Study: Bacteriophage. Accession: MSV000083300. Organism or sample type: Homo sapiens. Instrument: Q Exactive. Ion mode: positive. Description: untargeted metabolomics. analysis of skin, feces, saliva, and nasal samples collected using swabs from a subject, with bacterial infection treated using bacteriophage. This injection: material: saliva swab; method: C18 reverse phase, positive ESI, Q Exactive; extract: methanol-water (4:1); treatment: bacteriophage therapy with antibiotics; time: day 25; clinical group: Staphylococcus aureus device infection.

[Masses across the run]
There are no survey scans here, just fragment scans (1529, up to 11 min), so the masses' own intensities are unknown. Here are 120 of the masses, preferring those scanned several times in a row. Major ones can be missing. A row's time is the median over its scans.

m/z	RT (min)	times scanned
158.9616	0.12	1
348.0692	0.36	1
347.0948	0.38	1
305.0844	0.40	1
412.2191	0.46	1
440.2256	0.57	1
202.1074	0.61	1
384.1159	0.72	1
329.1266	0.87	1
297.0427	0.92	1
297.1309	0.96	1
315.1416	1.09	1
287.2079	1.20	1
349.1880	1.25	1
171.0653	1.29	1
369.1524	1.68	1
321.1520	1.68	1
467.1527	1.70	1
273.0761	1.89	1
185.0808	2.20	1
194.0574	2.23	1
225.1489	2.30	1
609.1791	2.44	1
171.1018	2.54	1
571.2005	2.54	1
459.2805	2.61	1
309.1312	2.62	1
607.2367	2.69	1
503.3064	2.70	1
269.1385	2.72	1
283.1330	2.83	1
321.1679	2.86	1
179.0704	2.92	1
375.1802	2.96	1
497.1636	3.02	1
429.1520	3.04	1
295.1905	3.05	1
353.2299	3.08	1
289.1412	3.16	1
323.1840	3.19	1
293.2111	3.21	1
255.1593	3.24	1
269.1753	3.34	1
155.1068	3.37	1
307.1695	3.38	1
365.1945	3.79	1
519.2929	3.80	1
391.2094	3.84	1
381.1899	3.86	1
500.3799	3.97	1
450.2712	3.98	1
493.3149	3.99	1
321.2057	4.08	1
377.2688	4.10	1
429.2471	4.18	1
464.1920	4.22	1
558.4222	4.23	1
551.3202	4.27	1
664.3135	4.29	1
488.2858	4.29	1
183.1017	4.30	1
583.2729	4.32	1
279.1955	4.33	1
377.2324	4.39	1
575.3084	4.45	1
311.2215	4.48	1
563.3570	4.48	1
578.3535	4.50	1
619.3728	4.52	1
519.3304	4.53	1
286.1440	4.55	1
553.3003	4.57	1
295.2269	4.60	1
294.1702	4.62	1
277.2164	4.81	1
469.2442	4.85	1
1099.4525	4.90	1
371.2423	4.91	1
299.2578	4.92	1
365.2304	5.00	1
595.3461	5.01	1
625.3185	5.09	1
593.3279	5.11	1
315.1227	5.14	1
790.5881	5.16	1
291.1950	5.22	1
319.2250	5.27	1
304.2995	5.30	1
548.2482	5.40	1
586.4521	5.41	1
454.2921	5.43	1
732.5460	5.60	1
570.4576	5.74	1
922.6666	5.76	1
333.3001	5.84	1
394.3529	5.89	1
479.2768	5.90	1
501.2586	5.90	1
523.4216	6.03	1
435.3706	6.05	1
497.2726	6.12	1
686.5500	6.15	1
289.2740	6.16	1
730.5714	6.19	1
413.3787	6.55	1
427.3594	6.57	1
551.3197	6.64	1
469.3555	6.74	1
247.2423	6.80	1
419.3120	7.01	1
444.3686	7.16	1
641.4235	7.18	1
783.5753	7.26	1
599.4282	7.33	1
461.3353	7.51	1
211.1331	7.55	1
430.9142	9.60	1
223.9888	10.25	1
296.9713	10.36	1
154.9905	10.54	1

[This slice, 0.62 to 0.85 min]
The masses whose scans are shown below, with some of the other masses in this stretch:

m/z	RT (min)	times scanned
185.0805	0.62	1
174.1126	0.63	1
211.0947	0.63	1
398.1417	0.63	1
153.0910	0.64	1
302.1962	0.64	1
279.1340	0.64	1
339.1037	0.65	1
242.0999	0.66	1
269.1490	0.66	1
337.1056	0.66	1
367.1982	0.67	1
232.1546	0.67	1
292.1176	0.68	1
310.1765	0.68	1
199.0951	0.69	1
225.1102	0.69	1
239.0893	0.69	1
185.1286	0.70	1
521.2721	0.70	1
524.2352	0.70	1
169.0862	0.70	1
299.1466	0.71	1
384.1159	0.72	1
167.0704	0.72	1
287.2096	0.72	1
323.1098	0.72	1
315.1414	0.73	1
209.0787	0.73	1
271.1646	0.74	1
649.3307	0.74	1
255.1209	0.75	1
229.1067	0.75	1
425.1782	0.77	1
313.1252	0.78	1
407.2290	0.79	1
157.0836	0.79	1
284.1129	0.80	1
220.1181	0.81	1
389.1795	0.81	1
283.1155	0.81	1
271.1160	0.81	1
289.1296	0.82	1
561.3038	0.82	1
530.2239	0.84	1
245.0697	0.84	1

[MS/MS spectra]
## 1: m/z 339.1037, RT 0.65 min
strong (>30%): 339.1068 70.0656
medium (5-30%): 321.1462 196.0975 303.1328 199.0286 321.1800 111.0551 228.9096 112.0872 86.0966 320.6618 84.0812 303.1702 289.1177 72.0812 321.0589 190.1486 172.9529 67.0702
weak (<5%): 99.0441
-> Low-mass fragments fit 112.0872 C5H10N3+, 111.0551 C5H7N2O+, 86.0966 C5H12N+, 84.0812 C5H10N+, 70.0656 C4H8N+. Formula: undetermined. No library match.

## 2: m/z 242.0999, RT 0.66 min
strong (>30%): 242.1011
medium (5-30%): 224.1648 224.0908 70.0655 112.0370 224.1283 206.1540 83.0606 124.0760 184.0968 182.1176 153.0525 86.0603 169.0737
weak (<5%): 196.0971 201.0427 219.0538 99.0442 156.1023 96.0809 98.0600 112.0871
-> The ion is C9H17NNaO5+. Another ion of the same compound would help confirm this. Estimated probability 0.95.

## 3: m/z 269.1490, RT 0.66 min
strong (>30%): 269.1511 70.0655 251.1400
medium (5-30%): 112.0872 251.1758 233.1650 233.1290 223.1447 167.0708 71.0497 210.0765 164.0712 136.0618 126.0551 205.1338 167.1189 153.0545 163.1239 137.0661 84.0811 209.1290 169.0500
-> Mass differences fit 2 H2O to 233.1290, CH2O2 to 223.1447, C3H9N to 210.0765, CH2O2 + H2O to 205.1338. Low-mass fragments fit 167.0708 C9H11O3+, 136.0618 C5H6N5+, 112.0872 C5H10N3+, 71.0497 C4H7O+, 70.0655 C4H8N+. Formula: undetermined. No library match.

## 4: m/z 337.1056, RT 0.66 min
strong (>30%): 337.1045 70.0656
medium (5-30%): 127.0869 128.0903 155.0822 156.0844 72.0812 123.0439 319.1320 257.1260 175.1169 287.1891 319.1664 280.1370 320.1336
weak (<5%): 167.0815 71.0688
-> Low-mass fragments fit 155.0822 C7H11N2O2+, 127.0869 C6H11N2O+, 123.0439 C7H7O2+, 72.0812 C4H10N+, 70.0656 C4H8N+. Formula: undetermined. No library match.

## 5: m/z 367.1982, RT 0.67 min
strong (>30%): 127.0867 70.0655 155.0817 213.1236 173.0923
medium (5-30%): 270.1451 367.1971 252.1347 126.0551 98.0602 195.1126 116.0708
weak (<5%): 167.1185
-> Tentatively NCC(=O)N1CCCC1C(=O)N1CCCC1C(=O)N1CCCC1C(=O)O or a related isomer (C17H26N4O5, [M+H]+). Estimated probability 0.64. Class: Polypeptides.

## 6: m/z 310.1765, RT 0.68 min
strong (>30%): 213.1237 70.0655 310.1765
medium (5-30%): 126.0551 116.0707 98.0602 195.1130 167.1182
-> Assigned ions: 213.1237 C10H17N2O3+, 126.0551 C6H8NO2+, 70.0655 C4H8N+. [M+H]+ of C15H23N3O4; probably Pro-Pro-Pro, O=C(O)C1CCCN1C(=O)C1CCCN1C(=O)C1CCCN1 or a near isomer. Estimated probability 0.79. Class: Polypeptides.

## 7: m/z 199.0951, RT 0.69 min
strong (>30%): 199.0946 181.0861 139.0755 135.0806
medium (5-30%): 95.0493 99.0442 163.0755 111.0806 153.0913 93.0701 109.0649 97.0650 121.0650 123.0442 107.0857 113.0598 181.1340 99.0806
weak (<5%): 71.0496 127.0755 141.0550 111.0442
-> Low-mass fragments fit 135.0806 C9H11O+, 111.0806 C7H11O+, 99.0442 C5H7O2+, 95.0493 C6H7O+, 93.0701 C7H9+. Formula: undetermined. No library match.

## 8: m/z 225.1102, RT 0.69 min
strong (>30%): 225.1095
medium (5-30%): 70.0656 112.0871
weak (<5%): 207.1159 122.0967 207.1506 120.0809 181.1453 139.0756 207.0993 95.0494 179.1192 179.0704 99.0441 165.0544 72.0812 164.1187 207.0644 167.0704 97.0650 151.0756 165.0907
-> Low-mass fragments fit 122.0967 C8H12N+, 120.0809 C8H10N+, 112.0871 C5H10N3+, 99.0441 C5H7O2+, 70.0656 C4H8N+. Tentative formulas, best first: C8H13N6O2+, score 0.38. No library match.

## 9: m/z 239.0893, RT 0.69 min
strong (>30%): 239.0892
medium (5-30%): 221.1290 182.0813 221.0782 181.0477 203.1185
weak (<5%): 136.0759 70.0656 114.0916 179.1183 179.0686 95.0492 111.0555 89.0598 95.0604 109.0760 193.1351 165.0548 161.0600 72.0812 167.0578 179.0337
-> Mass differences fit H2O to 221.0782, C2H4O2 to 179.0686. Low-mass fragments fit 136.0759 C8H10NO+, 111.0555 C5H7N2O+, 95.0492 C6H7O+, 89.0598 C4H9O2+, 70.0656 C4H8N+. Formula: undetermined. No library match.

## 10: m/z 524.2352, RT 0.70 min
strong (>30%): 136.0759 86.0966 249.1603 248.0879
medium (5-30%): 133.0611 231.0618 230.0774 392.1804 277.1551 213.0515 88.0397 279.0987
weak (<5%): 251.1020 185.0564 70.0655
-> Fragment formulas: 249.1603 C14H21N2O2+, 248.0879 C8H14N3O6+, 136.0759 C8H10NO+, 86.0966 C5H12N+. Likely formula C23H33N5O9 ([M+H]+, ion C23H34N5O9+). Estimated probability 1.00. Class: Polypeptides.
Ranked candidates for C23H33N5O9 [M+H]+: 7% CCC(C)C(N)C(=O)NC(Cc1ccc(O)cc1)C(=O)NC(CC(=O)O)C(=O)NC(CC(N)=O)C(=O)O (in silico); 6% CC(C)CC(N)C(=O)NC(Cc1ccc(O)cc1)C(=O)NC(CC(=O)O)C(=O)NC(CC(N)=O)C(=O)O (in silico); 87% other

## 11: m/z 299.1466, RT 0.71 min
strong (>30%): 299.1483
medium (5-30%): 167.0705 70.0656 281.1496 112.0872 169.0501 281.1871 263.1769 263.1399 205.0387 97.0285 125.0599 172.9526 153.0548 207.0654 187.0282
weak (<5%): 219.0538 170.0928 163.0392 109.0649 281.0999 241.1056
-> Low-mass fragments fit 170.0928 C7H12N3O2+, 112.0872 C5H10N3+, 109.0649 C7H9O+, 97.0285 C5H5O2+, 70.0656 C4H8N+. Formula: undetermined. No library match.

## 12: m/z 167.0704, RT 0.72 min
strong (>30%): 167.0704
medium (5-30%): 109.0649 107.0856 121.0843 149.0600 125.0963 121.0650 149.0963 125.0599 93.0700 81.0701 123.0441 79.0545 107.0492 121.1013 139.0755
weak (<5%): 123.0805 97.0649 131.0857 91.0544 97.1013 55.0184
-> Mass differences fit H2O to 149.0600, C2H2O to 125.0599, CH2O2 to 121.0650, C2H2O3 to 93.0700. Low-mass fragments fit 125.0599 C7H9O2+, 121.0650 C8H9O+, 109.0649 C7H9O+, 107.0856 C8H11+, 93.0700 C7H9+. Formula: undetermined. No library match.

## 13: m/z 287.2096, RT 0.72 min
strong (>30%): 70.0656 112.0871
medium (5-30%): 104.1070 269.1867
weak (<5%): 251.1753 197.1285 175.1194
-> Low-mass fragments fit 112.0871 C5H10N3+, 104.1070 C5H14NO+, 70.0656 C4H8N+. Formula: undetermined. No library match.

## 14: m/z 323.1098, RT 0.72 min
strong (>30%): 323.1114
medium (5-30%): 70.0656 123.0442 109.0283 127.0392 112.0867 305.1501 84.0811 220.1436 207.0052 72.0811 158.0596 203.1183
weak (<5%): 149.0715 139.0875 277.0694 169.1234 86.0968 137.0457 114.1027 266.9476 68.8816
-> Low-mass fragments fit 127.0392 C6H7O3+, 123.0442 C7H7O2+, 112.0867 C5H10N3+, 109.0283 C6H5O2+, 70.0656 C4H8N+. Tentative formulas, best first: C12H15N6O5+, score 0.12. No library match.

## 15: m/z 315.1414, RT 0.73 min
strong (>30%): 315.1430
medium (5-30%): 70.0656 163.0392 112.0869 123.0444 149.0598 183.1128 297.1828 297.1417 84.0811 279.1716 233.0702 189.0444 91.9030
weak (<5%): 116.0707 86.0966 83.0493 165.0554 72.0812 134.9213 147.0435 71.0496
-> Low-mass fragments fit 123.0444 C7H7O2+, 116.0707 C5H10NO2+, 112.0869 C5H10N3+, 84.0811 C5H10N+, 70.0656 C4H8N+. Formula: undetermined. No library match.

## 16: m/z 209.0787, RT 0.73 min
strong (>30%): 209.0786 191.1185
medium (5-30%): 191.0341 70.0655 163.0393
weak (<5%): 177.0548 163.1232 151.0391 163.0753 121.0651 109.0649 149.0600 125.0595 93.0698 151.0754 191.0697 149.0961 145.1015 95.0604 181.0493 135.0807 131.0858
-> Low-mass fragments fit 125.0595 C7H9O2+, 109.0649 C7H9O+, 93.0698 C7H9+, 70.0655 C4H8N+. Formula: undetermined. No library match.

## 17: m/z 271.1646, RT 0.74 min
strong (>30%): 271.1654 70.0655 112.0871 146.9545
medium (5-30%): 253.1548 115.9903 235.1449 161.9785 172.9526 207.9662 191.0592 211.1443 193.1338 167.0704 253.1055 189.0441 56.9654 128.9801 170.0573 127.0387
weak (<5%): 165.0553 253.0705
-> Mass differences fit H2O to 253.1548, C2H4O2 to 211.1443. Tentative composition C13H23N2O4+. This scan alone may not settle the call.

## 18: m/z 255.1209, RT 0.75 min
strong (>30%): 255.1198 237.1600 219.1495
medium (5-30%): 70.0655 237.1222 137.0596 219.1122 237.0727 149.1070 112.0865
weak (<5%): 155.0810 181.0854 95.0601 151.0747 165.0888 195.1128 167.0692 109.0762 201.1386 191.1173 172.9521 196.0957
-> Low-mass fragments fit 149.1070 C9H13N2+, 112.0865 C5H10N3+, 109.0762 C6H9N2+, 95.0601 C5H7N2+, 70.0655 C4H8N+. Formula: undetermined. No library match.

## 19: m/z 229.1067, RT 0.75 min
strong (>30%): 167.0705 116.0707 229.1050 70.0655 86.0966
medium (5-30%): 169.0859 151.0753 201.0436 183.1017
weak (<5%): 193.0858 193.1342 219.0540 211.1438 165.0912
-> Mass differences fit C2H4O2 to 169.0859. Low-mass fragments fit 86.0966 C5H12N+, 70.0655 C4H8N+. Formula: undetermined. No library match.

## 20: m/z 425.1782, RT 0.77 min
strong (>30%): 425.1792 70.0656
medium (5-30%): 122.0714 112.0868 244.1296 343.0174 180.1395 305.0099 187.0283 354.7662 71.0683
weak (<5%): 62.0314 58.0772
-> Low-mass fragments fit 122.0714 C6H8N3+, 112.0868 C5H10N3+, 70.0656 C4H8N+. Formula: undetermined. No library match.

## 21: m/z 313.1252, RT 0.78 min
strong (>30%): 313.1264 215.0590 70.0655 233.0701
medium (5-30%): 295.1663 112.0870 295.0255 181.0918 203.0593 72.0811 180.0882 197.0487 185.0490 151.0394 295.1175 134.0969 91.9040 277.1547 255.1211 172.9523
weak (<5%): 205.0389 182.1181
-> Low-mass fragments fit 112.0870 C5H10N3+, 72.0811 C4H10N+, 70.0655 C4H8N+. Formula: undetermined. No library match.

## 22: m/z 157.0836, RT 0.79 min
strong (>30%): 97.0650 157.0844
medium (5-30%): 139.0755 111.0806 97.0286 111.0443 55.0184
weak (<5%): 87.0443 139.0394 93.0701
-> Tentative composition C6H14NaO3+. This spectrum alone may not be enough to confirm it. Estimated probability 0.71.

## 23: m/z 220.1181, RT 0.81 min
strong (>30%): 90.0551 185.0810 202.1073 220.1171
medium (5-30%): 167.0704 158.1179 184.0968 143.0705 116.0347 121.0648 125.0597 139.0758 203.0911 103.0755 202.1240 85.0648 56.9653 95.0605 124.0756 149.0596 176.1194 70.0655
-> Mass differences fit NH3 to 203.0911, H2O to 202.1073, H2O + NH3 to 185.0810, 2 H2O to 184.0968. Assigned ions: 202.1073 C9H16NO4+, 185.0810 C9H13O4+, 184.0968 C9H14NO3+, 167.0704 C9H11O3+, 158.1179 C8H16NO2+, 90.0551 C3H8NO2+. Tentatively pantothenic acid, CC(C)(CO)C(O)C(=O)NCCC(=O)O (C9H17NO5, [M+H]+). Estimated probability 0.54.
Ranked candidates for C9H17NO5 [M+H]+: 54% pantothenic acid, CC(C)(CO)C(O)C(=O)NCCC(=O)O; 13% CC(C)(CO)C(O)C(=O)OCCC(N)=O; 5% 4-(3-aminopropanoyloxy)-2-hydroxy-3,3-dimethylbutanoic acid, CC(C)(COC(=O)CCN)C(O)C(=O)O; 4% 3-[(2,4-dihydroxy-4-methylpentanoyl)amino]propanoic acid, CC(C)(O)CC(O)C(=O)NCCC(=O)O; 24% other

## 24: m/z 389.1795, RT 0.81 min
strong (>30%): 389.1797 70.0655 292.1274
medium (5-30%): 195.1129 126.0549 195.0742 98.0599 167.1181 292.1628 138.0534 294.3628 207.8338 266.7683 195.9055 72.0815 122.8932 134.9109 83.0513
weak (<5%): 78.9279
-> Low-mass fragments fit 167.1181 C9H15N2O+, 126.0549 C6H8NO2+, 98.0599 C5H8NO+, 70.0655 C4H8N+. Formula: undetermined. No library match.

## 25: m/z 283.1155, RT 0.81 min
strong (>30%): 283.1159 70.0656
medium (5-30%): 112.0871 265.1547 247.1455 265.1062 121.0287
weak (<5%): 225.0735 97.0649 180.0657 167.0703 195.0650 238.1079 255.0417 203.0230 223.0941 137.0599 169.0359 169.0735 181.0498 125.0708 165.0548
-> Mass differences fit H2O to 265.1062. Low-mass fragments fit 125.0708 C6H9N2O+, 112.0871 C5H10N3+, 97.0649 C6H9O+, 70.0656 C4H8N+. Formula: undetermined. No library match.

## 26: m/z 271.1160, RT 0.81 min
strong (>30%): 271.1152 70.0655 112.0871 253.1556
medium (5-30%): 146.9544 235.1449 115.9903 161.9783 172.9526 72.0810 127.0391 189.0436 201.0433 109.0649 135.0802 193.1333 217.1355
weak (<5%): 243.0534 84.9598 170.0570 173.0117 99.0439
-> Low-mass fragments fit 127.0391 C6H7O3+, 112.0871 C5H10N3+, 109.0649 C7H9O+, 72.0810 C4H10N+, 70.0655 C4H8N+. Formula: undetermined. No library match.

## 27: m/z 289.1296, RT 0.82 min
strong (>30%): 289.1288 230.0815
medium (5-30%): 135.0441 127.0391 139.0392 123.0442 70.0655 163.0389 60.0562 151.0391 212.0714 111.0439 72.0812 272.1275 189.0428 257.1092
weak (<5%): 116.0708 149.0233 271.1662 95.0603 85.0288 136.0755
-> Fragments: 230.0815 C13H12NO3+, 139.0392 C7H7O3+, 135.0441 C8H7O2+, 127.0391 C6H7O3+, 123.0442 C7H7O2+, 70.0655 C4H8N+. Likely formula C14H16N4O3 ([M+H]+, ion C14H17N4O3+). Estimated probability 0.72.

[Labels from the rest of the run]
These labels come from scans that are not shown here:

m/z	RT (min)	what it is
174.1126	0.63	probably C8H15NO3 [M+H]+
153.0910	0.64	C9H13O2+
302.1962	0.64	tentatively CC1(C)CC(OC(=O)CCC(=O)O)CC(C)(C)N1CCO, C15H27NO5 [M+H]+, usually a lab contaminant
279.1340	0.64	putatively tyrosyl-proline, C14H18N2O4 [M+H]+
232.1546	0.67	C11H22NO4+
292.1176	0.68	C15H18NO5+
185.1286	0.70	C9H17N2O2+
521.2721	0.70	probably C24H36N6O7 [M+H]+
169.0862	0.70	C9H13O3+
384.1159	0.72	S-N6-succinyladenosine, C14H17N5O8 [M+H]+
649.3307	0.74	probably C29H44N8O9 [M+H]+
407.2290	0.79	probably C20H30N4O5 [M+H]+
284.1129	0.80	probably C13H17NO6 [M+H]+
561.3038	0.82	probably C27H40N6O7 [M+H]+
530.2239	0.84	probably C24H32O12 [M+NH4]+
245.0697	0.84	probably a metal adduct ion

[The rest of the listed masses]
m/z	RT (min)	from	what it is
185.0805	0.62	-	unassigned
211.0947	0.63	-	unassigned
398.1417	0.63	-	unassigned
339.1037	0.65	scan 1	unassigned
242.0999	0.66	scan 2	probably C9H17NNaO5+
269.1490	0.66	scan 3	unassigned
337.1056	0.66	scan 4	unassigned
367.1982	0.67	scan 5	tentatively NCC(=O)N1CCCC1C(=O)N1CCCC1C(=O)N1CCCC1C(=O)O or an isomer, C17H26N4O5 [M+H]+
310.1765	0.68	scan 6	likely Pro-Pro-Pro or an isomer, C15H23N3O4 [M+H]+
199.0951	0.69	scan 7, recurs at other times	unassigned (perhaps background, or a peak's tail)
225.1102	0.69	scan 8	unassigned
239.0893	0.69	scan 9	unassigned
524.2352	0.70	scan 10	probably C23H33N5O9 [M+H]+
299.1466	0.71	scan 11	unassigned
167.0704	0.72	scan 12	unassigned
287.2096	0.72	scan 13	unassigned
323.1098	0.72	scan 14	unassigned
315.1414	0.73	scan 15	unassigned
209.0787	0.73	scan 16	unassigned
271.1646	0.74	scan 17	tentatively C13H23N2O4+
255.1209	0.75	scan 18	unassigned
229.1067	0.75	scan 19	unassigned
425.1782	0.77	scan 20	unassigned
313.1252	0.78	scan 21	unassigned
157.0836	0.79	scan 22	tentatively C6H14NaO3+
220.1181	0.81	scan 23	tentatively pantothenic acid, C9H17NO5 [M+H]+
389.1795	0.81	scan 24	unassigned
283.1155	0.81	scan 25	unassigned
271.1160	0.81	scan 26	unassigned
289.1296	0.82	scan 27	probably C14H16N4O3 [M+H]+